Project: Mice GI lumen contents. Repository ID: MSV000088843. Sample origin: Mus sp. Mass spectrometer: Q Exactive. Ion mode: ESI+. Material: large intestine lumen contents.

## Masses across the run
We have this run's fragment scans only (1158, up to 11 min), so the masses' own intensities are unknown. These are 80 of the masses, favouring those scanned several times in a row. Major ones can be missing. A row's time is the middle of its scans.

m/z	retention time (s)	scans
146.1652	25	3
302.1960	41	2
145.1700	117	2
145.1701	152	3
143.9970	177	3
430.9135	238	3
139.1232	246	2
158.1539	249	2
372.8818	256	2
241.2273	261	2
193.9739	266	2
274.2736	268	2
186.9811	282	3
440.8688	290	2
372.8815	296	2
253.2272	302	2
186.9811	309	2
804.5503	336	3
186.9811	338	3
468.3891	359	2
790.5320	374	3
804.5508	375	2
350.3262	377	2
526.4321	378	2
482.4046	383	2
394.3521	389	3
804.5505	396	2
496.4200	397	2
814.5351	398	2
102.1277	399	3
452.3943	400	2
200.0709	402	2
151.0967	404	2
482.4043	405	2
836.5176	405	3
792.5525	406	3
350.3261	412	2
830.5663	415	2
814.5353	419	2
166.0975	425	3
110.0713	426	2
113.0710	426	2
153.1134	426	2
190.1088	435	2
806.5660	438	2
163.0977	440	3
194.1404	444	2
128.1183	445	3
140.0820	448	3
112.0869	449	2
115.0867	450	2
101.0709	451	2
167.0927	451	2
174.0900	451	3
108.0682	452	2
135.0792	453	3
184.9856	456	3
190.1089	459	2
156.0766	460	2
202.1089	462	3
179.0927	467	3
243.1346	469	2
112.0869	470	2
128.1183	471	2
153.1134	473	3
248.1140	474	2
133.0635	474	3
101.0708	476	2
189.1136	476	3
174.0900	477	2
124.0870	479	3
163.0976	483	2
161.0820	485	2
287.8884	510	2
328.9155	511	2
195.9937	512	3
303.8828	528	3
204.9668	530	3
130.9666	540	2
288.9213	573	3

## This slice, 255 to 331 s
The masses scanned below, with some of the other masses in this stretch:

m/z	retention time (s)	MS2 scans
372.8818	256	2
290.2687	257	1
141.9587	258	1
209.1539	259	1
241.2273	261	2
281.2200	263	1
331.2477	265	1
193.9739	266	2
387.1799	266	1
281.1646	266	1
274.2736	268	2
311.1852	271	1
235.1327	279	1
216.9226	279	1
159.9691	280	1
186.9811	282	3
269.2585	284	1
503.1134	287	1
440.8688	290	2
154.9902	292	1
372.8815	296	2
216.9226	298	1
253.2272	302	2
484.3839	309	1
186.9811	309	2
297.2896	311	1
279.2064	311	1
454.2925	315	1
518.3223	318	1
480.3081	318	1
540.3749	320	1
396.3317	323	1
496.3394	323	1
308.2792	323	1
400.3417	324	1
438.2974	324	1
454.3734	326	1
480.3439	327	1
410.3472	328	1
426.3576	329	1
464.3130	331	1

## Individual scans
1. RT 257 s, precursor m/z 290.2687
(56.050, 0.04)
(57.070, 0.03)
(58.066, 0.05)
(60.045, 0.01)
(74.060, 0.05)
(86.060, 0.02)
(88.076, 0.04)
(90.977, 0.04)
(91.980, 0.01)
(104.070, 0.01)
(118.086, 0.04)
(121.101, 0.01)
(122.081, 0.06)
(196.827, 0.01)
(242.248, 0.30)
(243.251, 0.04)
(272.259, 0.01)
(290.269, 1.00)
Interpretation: The ion is C16H36NO3+. Likely class: Organonitrogen compounds.
Fragment ions: 290.269 = C16H36NO3+ precursor | 272.259 = C16H34NO2+ (H2O lost) | 242.248 = C15H32NO+ (CH4O2 lost) | 122.081 = C4H12NO3+ | 118.086 = C5H12NO2+ | 88.076 = C4H10NO+ | 86.060 = C4H8NO+ | 74.060 = C3H8NO+ | 58.066 = C3H8N+ | 57.070 = C4H9+ | 56.050 = C3H6N+

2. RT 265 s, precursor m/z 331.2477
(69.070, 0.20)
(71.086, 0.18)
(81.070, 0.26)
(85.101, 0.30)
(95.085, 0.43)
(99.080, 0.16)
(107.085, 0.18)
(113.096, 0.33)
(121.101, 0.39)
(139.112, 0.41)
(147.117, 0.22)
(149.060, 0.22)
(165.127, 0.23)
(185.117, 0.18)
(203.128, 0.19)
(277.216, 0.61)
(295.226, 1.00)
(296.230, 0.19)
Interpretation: Level 3: related to FA 18:1;O2, with +O (+15.9949 Da). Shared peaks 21, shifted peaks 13. So [M+H]+ of C18H34O5. Reads as an extra oxygen (hydroxylated or oxidized form). The link is tentative.
Fragment ions: 295.226 = C18H31O3+ (2 H2O lost) | 277.216 = C18H29O2+ (3 H2O lost) | 203.128 = C10H19O4+ | 165.127 = C11H17O+ | 149.060 = C9H9O2+ | 147.117 = C11H15+ | 139.112 = C9H15O+ | 121.101 = C9H13+ | 113.096 = C7H13O+ | 107.085 = C8H11+ | 99.080 = C6H11O+ | 95.085 = C7H11+ | 85.101 = C6H13+ | 81.070 = C6H9+ | 71.086 = C5H11+ | 69.070 = C5H9+

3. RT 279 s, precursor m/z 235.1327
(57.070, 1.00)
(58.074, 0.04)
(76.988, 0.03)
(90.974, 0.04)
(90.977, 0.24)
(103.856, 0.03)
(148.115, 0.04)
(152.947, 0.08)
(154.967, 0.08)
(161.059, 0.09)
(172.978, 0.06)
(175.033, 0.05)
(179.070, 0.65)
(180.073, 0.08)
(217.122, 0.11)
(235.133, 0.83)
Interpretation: Ion C14H19O3+, likely [M+H]+ of C14H18O3; structure open.
Candidates for C14H18O3 [M+H]+, with the chance of each: 7-tert-butyl-5,8-dihydroxy-3,4-dihydro-2H-naphthalen-1-one, CC(C)(C)c1cc(O)c2c(c1O)C(=O)CCC2 (0.09) | 1-(3-acetyl-5-tert-butyl-2-hydroxyphenyl)ethanone, CC(=O)c1cc(C(C)(C)C)cc(C(C)=O)c1O (0.04) | CC(C)(C)c1cc(C(=O)O)c(O)c2c1CCC2 (0.04) | other (0.83)
Fragment ions: 235.133 = C14H19O3+ precursor | 217.122 = C14H17O2+ (H2O lost) | 179.070 = C10H11O3+ (C4H8 lost) | 161.059 = C10H9O2+ (C4H10O lost) | 57.070 = C4H9+

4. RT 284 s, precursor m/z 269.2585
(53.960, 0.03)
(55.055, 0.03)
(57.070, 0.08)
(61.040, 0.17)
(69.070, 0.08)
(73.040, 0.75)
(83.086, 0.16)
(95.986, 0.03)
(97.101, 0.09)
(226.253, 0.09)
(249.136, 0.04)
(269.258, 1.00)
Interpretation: Ion C16H33N2O+, likely [M+H]+ of C16H32N2O; structure open.
Fragment ions: 269.258 = C16H33N2O+ precursor | 226.253 = C15H32N+ (HNCO lost) | 97.101 = C7H13+ | 83.086 = C6H11+ | 73.040 = C2H5N2O+ | 69.070 = C5H9+ | 57.070 = C4H9+ | 55.055 = C4H7+

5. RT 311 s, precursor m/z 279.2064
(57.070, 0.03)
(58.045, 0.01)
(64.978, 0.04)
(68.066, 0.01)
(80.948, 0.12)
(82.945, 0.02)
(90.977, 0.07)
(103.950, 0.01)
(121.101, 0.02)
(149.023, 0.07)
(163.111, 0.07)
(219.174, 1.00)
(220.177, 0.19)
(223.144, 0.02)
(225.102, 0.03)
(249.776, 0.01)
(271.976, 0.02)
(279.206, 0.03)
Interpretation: Ion C16H27N2O2+, likely [M+H]+ of C16H26N2O2; structure open. Likely class: Benzene and substituted derivatives.
Fragment ions: 279.206 = C16H27N2O2+ precursor | 219.174 = C15H23O+ (CH4N2O lost) | 163.111 = C11H15O+

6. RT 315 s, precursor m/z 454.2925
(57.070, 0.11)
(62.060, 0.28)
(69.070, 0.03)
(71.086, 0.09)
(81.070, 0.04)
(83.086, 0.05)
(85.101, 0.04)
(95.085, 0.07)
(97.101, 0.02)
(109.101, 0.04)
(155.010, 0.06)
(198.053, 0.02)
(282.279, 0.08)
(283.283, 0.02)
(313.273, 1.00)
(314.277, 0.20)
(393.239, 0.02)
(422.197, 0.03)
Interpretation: Level 3: LPE 16:0 | C21H44NO7P | [M+H]+.
Fragment ions: 313.273 = C19H37O3+ | 282.279 = C18H36NO+ | 155.010 = C3H8O5P+ | 109.101 = C8H13+ | 95.085 = C7H11+ | 85.101 = C6H13+ | 83.086 = C6H11+ | 81.070 = C6H9+ | 71.086 = C5H11+ | 62.060 = C2H8NO+ | 57.070 = C4H9+

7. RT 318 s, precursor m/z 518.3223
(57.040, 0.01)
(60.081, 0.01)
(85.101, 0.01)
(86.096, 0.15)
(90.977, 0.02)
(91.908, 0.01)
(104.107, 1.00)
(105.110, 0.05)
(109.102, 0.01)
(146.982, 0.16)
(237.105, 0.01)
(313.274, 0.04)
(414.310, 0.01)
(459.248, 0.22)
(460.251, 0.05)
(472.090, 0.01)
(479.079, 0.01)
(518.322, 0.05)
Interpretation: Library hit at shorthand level: LPC 16:0 | C24H50NO7P | [M+Na]+. Belongs to lysophosphatidylcholine.
Fragment ions: 518.322 = C24H50NNaO7P+ precursor | 459.248 = C21H41NaO7P+ (C3H9N lost) | 313.274 = C19H37O3+ | 146.982 = C2H5NaO4P+ | 104.107 = C5H14NO+ | 86.096 = C5H12N+ | 60.081 = C3H10N+

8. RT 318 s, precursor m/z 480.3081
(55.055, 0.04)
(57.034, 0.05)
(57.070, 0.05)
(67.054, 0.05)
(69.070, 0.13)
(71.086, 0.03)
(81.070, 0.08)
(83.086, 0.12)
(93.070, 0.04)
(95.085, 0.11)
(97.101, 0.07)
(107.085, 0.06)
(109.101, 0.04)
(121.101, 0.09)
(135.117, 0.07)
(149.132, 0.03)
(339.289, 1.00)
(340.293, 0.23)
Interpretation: [M+H]+ of LPE 18:1, C23H46NO7P (rule-based lipid annotation).
Fragment ions: 339.289 = C21H39O3+ | 135.117 = C10H15+ | 121.101 = C9H13+ | 109.101 = C8H13+ | 107.085 = C8H11+ | 97.101 = C7H13+ | 95.085 = C7H11+ | 83.086 = C6H11+ | 81.070 = C6H9+ | 69.070 = C5H9+ | 67.054 = C5H7+ | 57.070 = C4H9+ | 57.034 = C3H5O+

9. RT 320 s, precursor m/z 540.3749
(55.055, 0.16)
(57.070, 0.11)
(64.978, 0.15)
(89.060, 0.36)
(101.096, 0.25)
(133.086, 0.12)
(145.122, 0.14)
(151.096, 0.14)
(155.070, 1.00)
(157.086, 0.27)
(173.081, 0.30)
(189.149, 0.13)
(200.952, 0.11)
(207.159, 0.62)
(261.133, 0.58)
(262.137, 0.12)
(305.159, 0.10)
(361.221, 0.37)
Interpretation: Ion C26H54NO10+, likely [M+NH4]+ of C26H50O10; structure open.
Candidates for C26H50O10 [M+NH4]+, with the chance of each: bis[2-[2-(2-butoxyethoxy)ethoxy]ethyl] hexanedioate, CCCCOCCOCCOCCOC(=O)CCCCC(=O)OCCOCCOCCOCCCC (0.47) | other (0.53)
Fragment ions: 261.133 = C12H21O6+ | 207.159 = C10H23O4+ | 189.149 = C10H21O3+ | 173.081 = C8H13O4+ | 157.086 = C8H13O3+ | 155.070 = C8H11O3+ | 151.096 = C6H15O4+ | 145.122 = C8H17O2+ | 133.086 = C6H13O3+ | 101.096 = C6H13O+ | 89.060 = C4H9O2+ | 57.070 = C4H9+ | 55.055 = C4H7+

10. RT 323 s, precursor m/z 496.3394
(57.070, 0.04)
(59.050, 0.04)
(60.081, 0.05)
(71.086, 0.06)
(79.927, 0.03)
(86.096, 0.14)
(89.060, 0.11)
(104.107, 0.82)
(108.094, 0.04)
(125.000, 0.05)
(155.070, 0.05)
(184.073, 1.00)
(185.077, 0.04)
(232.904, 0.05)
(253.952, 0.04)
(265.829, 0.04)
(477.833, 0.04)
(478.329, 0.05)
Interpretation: [M+H]+ of LPC 16:0, C24H50NO7P (rule-based lipid annotation).
Fragment ions: 478.329 = C24H49NO6P+ (H2O lost) | 184.073 = C5H15NO4P+ | 155.070 = C8H11O3+ | 125.000 = C2H6O4P+ | 104.107 = C5H14NO+ | 86.096 = C5H12N+ | 71.086 = C5H11+ | 60.081 = C3H10N+ | 57.070 = C4H9+

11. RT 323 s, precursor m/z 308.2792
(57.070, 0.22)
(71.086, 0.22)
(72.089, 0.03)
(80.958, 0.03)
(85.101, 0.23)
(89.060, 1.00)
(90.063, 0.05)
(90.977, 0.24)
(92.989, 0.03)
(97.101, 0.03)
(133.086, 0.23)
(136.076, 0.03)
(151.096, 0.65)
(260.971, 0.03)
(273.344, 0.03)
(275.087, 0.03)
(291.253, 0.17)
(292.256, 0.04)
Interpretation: Ion C16H38NO4+, likely [M+NH4]+ of C16H34O4; structure open. Likely class: Organooxygen compounds.
Candidates for C16H34O4 [M+NH4]+, with the chance of each: 2-[2-(2-decoxyethoxy)ethoxy]ethanol, CCCCCCCCCCOCCOCCOCCO (0.49) | 2-[2-[2-(8-methylnonoxy)ethoxy]ethoxy]ethanol, CC(C)CCCCCCCOCCOCCOCCO (0.14) | 2-[2-[2-(3-methylnonoxy)ethoxy]ethoxy]ethanol, CCCCCCC(C)CCOCCOCCOCCO (0.06) | 2-[2-[2-(7-methylnonoxy)ethoxy]ethoxy]ethanol, CCC(C)CCCCCCOCCOCCOCCO (0.04) | other (0.27)
Fragment ions: 291.253 = C16H35O4+ (NH3 lost) | 151.096 = C6H15O4+ | 85.101 = C6H13+ | 71.086 = C5H11+ | 57.070 = C4H9+

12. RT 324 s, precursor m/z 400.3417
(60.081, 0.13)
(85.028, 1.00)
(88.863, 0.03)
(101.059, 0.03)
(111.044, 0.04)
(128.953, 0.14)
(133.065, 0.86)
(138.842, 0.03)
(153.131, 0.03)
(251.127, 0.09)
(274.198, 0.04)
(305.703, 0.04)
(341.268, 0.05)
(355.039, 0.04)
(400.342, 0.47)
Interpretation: [M+H]+ of CAR 16:0, C23H45NO4 (rule-based lipid annotation).
Fragment ions: 400.342 = C23H46NO4+ precursor | 341.268 = C20H37O4+ (C3H9N lost) | 133.065 = C9H9O+ | 85.028 = C4H5O2+ | 60.081 = C3H10N+

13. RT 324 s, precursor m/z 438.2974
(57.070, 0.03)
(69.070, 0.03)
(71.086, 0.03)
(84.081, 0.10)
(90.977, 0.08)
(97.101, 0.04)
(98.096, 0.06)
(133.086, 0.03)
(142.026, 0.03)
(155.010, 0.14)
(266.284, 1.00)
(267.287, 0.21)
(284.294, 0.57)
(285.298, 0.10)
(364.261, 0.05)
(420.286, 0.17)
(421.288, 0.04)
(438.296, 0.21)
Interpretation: Comes out with scan 12, and together they fit one molecule, C23H45NO4, as [M+H]+ there and [M+K]+ here. Going by this scan only: C21H44NO6P, [M+H]+: LPE O-16:1 or an isomer (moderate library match). Double-bond position and branching are not determined.
Fragment ions: 438.296 = C21H45NO6P+ precursor | 420.286 = C21H43NO5P+ (H2O lost) | 364.261 = C18H39NO4P+ (C3H6O2 lost) | 284.294 = C18H38NO+ | 266.284 = C18H36N+ | 155.010 = C3H8O5P+ | 142.026 = C2H9NO4P+ | 98.096 = C6H12N+ | 97.101 = C7H13+ | 84.081 = C5H10N+

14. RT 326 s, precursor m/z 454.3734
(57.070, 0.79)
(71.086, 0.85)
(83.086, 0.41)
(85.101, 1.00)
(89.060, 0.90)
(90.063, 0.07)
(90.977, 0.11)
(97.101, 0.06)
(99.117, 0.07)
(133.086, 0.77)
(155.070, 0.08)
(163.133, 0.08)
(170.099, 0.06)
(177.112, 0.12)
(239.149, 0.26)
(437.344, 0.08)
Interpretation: Ion C23H52NO7+, likely [M+NH4]+ of C23H48O7; structure open. Likely class: Organooxygen compounds.
Candidates for C23H48O7 [M+NH4]+, with the chance of each: CCCCCCCCCCOCC(C)OCCOCCOCCOCCOCCO (in silico) (0.17) | other (0.83)
Fragment ions: 239.149 = C10H23O6+ | 177.112 = C8H17O4+ | 163.133 = C8H19O3+ | 155.070 = C8H11O3+ | 133.086 = C6H13O3+ | 99.117 = C7H15+ | 97.101 = C7H13+ | 89.060 = C4H9O2+ | 85.101 = C6H13+ | 83.086 = C6H11+ | 71.086 = C5H11+ | 57.070 = C4H9+

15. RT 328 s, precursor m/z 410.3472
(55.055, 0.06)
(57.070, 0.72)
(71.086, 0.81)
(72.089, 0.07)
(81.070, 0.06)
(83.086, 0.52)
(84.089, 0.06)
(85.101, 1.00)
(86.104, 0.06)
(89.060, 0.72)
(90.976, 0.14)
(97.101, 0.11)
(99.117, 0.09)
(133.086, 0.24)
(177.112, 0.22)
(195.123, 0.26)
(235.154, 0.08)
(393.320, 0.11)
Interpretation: Ion C21H48NO6+, likely [M+NH4]+ of C21H44O6; structure open. Likely class: Organooxygen compounds.
Candidates for C21H44O6 [M+NH4]+, with the chance of each: CCCCCCCCCCOCC(C)OCCOCCOCCOCCO (in silico) (0.09) | CCCCCCCCCCOCCCOCCOCCOCCOCCO (in silico) (0.05) | other (0.86)
Fragment ions: 393.320 = C21H45O6+ (NH3 lost) | 195.123 = C8H19O5+ | 99.117 = C7H15+ | 97.101 = C7H13+ | 85.101 = C6H13+ | 83.086 = C6H11+ | 81.070 = C6H9+ | 71.086 = C5H11+ | 57.070 = C4H9+ | 55.055 = C4H7+

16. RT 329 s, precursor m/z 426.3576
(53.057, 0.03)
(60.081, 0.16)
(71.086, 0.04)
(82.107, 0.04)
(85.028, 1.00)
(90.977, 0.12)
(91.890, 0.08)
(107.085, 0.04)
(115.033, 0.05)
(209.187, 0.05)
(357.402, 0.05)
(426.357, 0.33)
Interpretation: The ion is C25H48NO4+.
Fragment ions: 426.357 = C25H48NO4+ precursor | 107.085 = C8H11+ | 85.028 = C4H5O2+ | 60.081 = C3H10N+

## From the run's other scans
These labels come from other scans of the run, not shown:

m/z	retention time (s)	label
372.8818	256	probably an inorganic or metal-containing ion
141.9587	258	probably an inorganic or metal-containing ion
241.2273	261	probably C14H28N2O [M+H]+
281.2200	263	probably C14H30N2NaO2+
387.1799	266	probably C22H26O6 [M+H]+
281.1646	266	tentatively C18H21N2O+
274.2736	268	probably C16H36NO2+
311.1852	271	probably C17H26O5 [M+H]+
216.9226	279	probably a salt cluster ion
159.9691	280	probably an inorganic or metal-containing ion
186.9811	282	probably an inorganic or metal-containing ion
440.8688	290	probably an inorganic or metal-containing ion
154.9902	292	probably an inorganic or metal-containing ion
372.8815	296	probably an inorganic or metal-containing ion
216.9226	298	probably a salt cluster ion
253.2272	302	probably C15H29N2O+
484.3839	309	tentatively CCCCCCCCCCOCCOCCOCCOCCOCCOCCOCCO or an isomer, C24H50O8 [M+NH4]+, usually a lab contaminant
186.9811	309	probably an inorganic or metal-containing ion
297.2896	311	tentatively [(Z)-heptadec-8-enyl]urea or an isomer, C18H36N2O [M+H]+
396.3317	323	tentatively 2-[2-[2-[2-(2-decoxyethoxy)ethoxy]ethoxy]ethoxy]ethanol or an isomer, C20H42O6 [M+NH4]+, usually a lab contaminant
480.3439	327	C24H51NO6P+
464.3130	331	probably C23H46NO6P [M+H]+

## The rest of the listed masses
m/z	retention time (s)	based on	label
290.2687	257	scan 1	C16H36NO3+
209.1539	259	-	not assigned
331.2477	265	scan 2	probably C18H34O5 [M+H]+
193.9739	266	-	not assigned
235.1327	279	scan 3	probably C14H18O3 [M+H]+
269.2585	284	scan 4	probably C16H32N2O [M+H]+
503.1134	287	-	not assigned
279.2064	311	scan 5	probably C16H26N2O2 [M+H]+
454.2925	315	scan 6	LPE 16:0, C21H44NO7P [M+H]+
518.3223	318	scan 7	putatively LPC 16:0, C24H50NO7P [M+Na]+
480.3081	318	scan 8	LPE 18:1, C23H46NO7P [M+H]+
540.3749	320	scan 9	probably C26H50O10 [M+NH4]+
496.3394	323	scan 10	LPC 16:0, C24H50NO7P [M+H]+
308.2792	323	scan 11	probably C16H34O4 [M+NH4]+
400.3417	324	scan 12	CAR 16:0, C23H45NO4 [M+H]+
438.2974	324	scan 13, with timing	tentatively LPE O-16:1 or an isomer, C21H44NO6P [M+H]+, though it may just be [M+K]+ of the molecule that gives 400.3417 (CAR 16:0)
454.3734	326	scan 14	probably C23H48O7 [M+NH4]+
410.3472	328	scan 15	probably C21H44O6 [M+NH4]+
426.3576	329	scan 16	C25H48NO4+